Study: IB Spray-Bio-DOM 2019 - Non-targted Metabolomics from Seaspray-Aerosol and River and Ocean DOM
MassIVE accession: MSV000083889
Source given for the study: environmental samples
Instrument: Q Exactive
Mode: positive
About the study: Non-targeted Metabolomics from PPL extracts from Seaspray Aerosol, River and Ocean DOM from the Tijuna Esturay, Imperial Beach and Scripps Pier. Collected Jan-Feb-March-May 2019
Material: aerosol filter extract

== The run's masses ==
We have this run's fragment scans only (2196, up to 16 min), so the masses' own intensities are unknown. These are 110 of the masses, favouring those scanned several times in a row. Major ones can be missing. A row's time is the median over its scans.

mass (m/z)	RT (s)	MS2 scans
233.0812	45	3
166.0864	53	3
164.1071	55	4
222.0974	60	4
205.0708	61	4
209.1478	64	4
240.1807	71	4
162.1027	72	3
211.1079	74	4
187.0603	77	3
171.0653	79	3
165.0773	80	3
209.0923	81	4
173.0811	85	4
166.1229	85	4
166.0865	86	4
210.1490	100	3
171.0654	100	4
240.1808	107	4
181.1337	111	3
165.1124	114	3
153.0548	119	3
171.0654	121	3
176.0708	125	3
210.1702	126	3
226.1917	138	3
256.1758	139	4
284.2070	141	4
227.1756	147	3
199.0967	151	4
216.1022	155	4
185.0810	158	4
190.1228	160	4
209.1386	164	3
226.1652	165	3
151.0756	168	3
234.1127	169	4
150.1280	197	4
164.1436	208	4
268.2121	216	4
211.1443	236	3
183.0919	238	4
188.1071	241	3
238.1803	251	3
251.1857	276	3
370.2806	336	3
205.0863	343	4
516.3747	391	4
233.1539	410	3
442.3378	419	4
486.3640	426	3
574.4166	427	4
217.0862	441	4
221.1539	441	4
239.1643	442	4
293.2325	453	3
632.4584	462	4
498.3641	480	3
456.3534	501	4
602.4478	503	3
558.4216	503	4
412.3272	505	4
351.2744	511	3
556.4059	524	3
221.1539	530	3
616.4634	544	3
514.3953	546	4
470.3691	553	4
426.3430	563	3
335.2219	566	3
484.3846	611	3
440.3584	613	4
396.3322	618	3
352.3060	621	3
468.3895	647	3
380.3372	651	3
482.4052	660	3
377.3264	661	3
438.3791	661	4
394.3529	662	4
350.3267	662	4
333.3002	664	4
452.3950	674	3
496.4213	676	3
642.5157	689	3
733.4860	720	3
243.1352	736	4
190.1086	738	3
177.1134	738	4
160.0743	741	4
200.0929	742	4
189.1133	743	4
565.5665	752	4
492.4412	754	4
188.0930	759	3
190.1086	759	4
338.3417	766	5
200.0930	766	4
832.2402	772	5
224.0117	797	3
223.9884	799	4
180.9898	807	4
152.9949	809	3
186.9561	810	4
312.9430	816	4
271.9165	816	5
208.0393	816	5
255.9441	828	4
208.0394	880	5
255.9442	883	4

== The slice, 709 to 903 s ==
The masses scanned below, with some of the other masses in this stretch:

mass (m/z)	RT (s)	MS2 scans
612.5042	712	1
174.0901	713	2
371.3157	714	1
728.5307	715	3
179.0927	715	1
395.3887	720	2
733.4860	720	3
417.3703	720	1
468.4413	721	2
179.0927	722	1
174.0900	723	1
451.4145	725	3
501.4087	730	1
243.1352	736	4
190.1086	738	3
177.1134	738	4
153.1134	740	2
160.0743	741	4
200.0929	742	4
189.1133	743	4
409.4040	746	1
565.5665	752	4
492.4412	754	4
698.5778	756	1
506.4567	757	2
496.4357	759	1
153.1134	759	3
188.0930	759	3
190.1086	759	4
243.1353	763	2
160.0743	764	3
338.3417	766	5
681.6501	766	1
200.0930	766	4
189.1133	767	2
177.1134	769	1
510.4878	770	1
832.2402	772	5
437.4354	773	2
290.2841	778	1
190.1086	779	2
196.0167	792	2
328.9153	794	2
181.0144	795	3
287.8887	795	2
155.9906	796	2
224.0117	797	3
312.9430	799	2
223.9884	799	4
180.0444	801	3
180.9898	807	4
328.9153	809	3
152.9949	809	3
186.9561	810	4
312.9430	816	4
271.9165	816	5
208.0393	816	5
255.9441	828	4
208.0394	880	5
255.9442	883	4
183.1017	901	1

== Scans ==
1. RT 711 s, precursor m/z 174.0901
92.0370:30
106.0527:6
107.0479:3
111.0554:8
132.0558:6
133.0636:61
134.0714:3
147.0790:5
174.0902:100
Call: Small ions: 132.0558 C7H6N3+. Formula: undetermined. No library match.

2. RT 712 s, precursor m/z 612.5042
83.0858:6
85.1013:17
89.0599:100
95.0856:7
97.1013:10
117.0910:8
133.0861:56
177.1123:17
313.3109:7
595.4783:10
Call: Tentatively CCCCCCCCCCCCCCCCOCCOCCOCCOCCOCCOCCOCCOCCO or a related isomer (C32H66O9, [M+NH4]+). Class: Organooxygen compounds.
Fragment ions:
83.0858 C6H11+
85.1013 C6H13+
95.0856 C7H11+
97.1013 C7H13+
117.0910 C6H13O2+
313.3109 C20H41O2+
595.4783 C32H67O9+

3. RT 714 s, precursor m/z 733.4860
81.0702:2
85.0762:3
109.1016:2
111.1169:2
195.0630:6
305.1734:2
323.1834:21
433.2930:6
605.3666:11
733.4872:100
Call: Small ions: 111.1169 C8H15+, 109.1016 C8H13+, 85.0762 C4H9N2+, 81.0702 C6H9+. Ranked ion formulas (unconfirmed): C38H65N6O8+ 0.12. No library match.

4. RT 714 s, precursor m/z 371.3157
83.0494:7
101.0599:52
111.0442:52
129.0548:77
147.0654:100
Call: [M+H]+ of Di(2-ethylhexyl) adipate (C22H42O4); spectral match. CCCCC(CC)COC(=O)CCCCC(=O)OCC(CC)CCCC.
Fragment ions:
101.0599 C5H9O2+
111.0442 C6H7O2+
129.0548 C6H9O3+
147.0654 C6H11O4+

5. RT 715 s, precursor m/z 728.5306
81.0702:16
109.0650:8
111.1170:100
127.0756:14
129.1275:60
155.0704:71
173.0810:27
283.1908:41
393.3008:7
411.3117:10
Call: Tentative composition C40H74NO10+.
Fragment ions:
81.0702 C6H9+
109.0650 C7H9O+
111.1170 C8H15+
127.0756 C7H11O2+
129.1275 C8H17O+
155.0704 C8H11O3+
173.0810 C8H13O4+
283.1908 C16H27O4+
393.3008 C24H41O4+
411.3117 C24H43O5+

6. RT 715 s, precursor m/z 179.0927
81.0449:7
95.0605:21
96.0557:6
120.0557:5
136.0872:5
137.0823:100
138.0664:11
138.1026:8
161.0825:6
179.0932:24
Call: Likely formula C8H10N4O ([M+H]+, ion C8H11N4O+).
Fragment ions:
81.0449 C4H5N2+
95.0605 C5H7N2+
96.0557 C4H6N3+
120.0557 C6H6N3+
136.0872 C7H10N3+
137.0823 C6H9N4+
138.0664 C6H8N3O+
161.0825 C8H9N4+
179.0932 C8H11N4O+ (precursor)

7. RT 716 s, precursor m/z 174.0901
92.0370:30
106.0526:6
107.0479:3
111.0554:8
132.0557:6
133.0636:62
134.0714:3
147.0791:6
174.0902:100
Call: Small ions: 132.0557 C7H6N3+. Formula: undetermined. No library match.

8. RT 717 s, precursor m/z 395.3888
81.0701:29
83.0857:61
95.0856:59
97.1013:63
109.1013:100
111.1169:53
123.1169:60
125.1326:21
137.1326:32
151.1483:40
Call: Ion formula C26H51O2+; adduct and structure open.
Fragment ions:
81.0701 C6H9+
83.0857 C6H11+
95.0856 C7H11+
97.1013 C7H13+
109.1013 C8H13+
111.1169 C8H15+
123.1169 C9H15+
125.1326 C9H17+
137.1326 C10H17+
151.1483 C11H19+

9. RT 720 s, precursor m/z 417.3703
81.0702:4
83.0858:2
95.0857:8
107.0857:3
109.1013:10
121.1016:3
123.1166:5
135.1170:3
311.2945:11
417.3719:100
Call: Likely formula C26H50O2 ([M+Na]+, ion C26H50NaO2+). This ion alone may not settle the call.
Fragment ions:
81.0702 C6H9+
83.0858 C6H11+
95.0857 C7H11+
107.0857 C8H11+
109.1013 C8H13+
121.1016 C9H13+
123.1166 C9H15+
135.1170 C10H15+
311.2945 C20H39O2+
417.3719 C26H50NaO2+ (precursor)

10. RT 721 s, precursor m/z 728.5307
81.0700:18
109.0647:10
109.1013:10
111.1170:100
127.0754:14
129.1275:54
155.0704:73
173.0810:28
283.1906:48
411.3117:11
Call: Tentative composition C40H74NO10+.
Fragment ions:
81.0700 C6H9+
109.0647 C7H9O+
109.1013 C8H13+
111.1170 C8H15+
127.0754 C7H11O2+
129.1275 C8H17O+
155.0704 C8H11O3+
173.0810 C8H13O4+
283.1906 C16H27O4+
411.3117 C24H43O5+

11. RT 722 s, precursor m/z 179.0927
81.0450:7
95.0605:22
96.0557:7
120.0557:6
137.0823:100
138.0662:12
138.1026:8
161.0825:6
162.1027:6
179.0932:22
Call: Likely formula C8H10N4O ([M+H]+, ion C8H11N4O+).
Fragment ions:
81.0450 C4H5N2+
95.0605 C5H7N2+
96.0557 C4H6N3+
120.0557 C6H6N3+
137.0823 C6H9N4+
138.0662 C6H8N3O+
161.0825 C8H9N4+
179.0932 C8H11N4O+ (precursor)

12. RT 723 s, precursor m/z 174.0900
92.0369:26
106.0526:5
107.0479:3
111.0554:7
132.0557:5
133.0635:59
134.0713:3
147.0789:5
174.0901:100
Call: Small ions: 134.0713 C7H8N3+, 132.0557 C7H6N3+. Formula: undetermined. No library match.

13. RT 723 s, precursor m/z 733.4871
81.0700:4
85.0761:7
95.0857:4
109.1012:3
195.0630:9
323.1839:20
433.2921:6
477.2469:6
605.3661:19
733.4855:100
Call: Small ions: 109.1012 C8H13+, 95.0857 C7H11+, 85.0761 C4H9N2+, 81.0700 C6H9+. Formula: undetermined. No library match.

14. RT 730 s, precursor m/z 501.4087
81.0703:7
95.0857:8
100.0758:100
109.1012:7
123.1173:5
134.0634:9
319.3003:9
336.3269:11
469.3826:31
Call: Neutral losses: CH4O to 469.3826. Small ions: 123.1173 C9H15+, 109.1012 C8H13+, 100.0758 C5H10NO+, 95.0857 C7H11+, 81.0703 C6H9+. Ranked ion formulas (unconfirmed): C28H57N2O3S+ 0.34. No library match.

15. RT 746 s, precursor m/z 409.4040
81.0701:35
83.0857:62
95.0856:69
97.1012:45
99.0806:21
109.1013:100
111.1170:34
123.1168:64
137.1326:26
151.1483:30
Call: Ranked ion formulas (unconfirmed): C27H53O2+ 0.89. Top candidate: [M+H]+ of C27H52O2. Assuming C27H53O2+: fragment formulas: 151.1483 C11H19+, 137.1326 C10H17+, 123.1168 C9H15+, 111.1170 C8H15+, 109.1013 C8H13+, 99.0806 C6H11O+, 97.1012 C7H13+, 95.0856 C7H11+, 83.0857 C6H11+, 81.0701 C6H9+. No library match.

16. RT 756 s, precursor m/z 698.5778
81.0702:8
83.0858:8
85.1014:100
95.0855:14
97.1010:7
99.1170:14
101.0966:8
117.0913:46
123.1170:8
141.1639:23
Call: Likely formula C37H76O10 ([M+NH4]+, ion C37H80NO10+).
Fragment ions:
81.0702 C6H9+
83.0858 C6H11+
85.1014 C6H13+
95.0855 C7H11+
97.1010 C7H13+
99.1170 C7H15+
101.0966 C6H13O+
117.0913 C6H13O2+
123.1170 C9H15+
141.1639 C10H21+
Possible structures for C37H76O10 [M+NH4]+ (probability):
CCCCCCCCCCOCC(C)OCC(C)OCC(C)OCC(C)OCC(C)OCC(C)OCC(C)OCC(C)OCC(C)O (in silico): 0.19
something else: 0.81

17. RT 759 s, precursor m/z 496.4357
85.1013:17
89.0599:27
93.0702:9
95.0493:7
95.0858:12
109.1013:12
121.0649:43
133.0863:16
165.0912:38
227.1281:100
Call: Tentative composition C30H58NO4+. This ion alone may not settle the call.
Fragment ions:
85.1013 C6H13+
93.0702 C7H9+
95.0493 C6H7O+
95.0858 C7H11+
109.1013 C8H13+
121.0649 C8H9O+
165.0912 C10H13O2+
227.1281 C12H19O4+

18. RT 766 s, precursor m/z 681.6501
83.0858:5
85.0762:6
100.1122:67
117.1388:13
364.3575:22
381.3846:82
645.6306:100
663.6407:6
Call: Tentatively CCCCCCC(O)CCCCCCCCCCC(=O)NCCCCCCNC(=O)CCCCCCCCCCC(O)CCCCCC or a related isomer (C42H84N2O4, [M+H]+).
Fragment ions:
83.0858 C6H11+
85.0762 C4H9N2+
100.1122 C6H14N+
117.1388 C6H17N2+
364.3575 C24H46NO+
381.3846 C24H49N2O+
645.6306 C42H81N2O2+
663.6407 C42H83N2O3+

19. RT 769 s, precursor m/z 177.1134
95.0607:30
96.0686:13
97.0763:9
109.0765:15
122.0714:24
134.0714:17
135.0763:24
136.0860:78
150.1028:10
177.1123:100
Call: Ion formula C9H13N4+; adduct and structure open.
Fragment ions:
95.0607 C5H7N2+
97.0763 C5H9N2+
109.0765 C6H9N2+
122.0714 C6H8N3+
134.0714 C7H8N3+
150.1028 C8H12N3+
177.1123 C9H13N4+ (precursor)

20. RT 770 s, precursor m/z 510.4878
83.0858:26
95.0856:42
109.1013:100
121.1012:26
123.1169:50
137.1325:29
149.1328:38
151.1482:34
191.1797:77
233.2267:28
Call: Ranked ion formulas (unconfirmed): C32H64NO3+ 0.86. Assuming C32H64NO3+: assigned ions: 233.2267 C17H29+, 191.1797 C14H23+, 151.1482 C11H19+, 149.1328 C11H17+, 137.1325 C10H17+, 123.1169 C9H15+, 121.1012 C9H13+, 109.1013 C8H13+, 95.0856 C7H11+, 83.0858 C6H11+. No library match.

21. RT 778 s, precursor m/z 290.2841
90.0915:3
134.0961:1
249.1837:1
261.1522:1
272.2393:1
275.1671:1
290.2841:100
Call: Small ions: 134.0961 C9H12N+, 90.0915 C4H12NO+. Formula: undetermined. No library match.

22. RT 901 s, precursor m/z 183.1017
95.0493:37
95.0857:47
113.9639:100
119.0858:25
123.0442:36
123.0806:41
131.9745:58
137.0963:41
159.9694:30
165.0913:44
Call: Likely formula C10H14O3 ([M+H]+, ion C10H15O3+).
Fragment ions:
95.0493 C6H7O+
95.0857 C7H11+
119.0858 C9H11+
123.0442 C7H7O2+
123.0806 C8H11O+
137.0963 C9H13O+
165.0913 C10H13O2+

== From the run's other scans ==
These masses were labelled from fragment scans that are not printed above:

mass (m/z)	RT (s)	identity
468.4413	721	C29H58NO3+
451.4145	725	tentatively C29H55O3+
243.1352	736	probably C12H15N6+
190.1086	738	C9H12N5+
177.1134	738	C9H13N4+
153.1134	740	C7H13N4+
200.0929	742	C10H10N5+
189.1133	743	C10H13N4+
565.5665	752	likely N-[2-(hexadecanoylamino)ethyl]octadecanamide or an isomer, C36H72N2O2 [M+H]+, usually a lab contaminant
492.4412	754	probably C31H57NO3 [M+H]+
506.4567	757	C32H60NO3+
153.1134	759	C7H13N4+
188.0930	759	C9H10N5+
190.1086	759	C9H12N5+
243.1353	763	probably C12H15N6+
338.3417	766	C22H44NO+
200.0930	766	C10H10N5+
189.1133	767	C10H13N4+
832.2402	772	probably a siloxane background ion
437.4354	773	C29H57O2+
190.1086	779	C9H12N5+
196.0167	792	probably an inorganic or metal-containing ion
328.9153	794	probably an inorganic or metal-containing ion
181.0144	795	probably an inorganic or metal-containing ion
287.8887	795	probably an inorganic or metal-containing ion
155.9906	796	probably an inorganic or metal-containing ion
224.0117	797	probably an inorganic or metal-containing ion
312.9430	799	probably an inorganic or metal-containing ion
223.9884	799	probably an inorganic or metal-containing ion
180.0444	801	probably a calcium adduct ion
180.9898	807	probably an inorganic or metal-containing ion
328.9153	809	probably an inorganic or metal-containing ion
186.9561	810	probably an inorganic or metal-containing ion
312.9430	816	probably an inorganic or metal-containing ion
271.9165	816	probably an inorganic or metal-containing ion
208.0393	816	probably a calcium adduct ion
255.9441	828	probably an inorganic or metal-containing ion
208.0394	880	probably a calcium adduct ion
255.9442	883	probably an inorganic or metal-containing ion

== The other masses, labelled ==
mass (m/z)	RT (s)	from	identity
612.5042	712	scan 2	tentatively CCCCCCCCCCCCCCCCOCCOCCOCCOCCOCCOCCOCCOCCO or an isomer, C32H66O9 [M+NH4]+, usually a lab contaminant
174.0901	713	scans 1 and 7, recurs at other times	no label (perhaps background, or a peak's tail)
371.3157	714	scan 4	putatively Di(2-ethylhexyl) adipate, C22H42O4 [M+H]+, usually a lab contaminant
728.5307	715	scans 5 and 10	tentatively C40H74NO10+
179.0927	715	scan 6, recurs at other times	probably C8H10N4O [M+H]+ (perhaps background, or a peak's tail)
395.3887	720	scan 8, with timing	probably [M+H]+ of the molecule that gives 417.3703 (C26H50O2)
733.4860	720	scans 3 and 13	no label
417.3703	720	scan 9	probably C26H50O2 [M+Na]+
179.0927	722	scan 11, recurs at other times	probably C8H10N4O [M+H]+ (perhaps background, or a peak's tail)
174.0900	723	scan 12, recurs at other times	no label (perhaps background, or a peak's tail)
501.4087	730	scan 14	no label
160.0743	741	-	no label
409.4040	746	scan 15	no label
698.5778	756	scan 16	probably C37H76O10 [M+NH4]+
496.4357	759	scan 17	tentatively C30H58NO4+
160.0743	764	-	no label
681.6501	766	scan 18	tentatively CCCCCCC(O)CCCCCCCCCCC(=O)NCCCCCCNC(=O)CCCCCCCCCCC(O)CCCCCC or an isomer, C42H84N2O4 [M+H]+, usually a lab contaminant
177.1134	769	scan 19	C9H13N4+
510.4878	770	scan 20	no label
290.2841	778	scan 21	no label
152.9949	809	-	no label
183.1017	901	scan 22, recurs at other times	probably C10H14O3 [M+H]+ (perhaps background, or a peak's tail)

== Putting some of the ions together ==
- At 720 s, 2 masses probably come from one molecule, C26H50O2: 417.3703 [M+Na]+ and 395.3887 [M+H]+.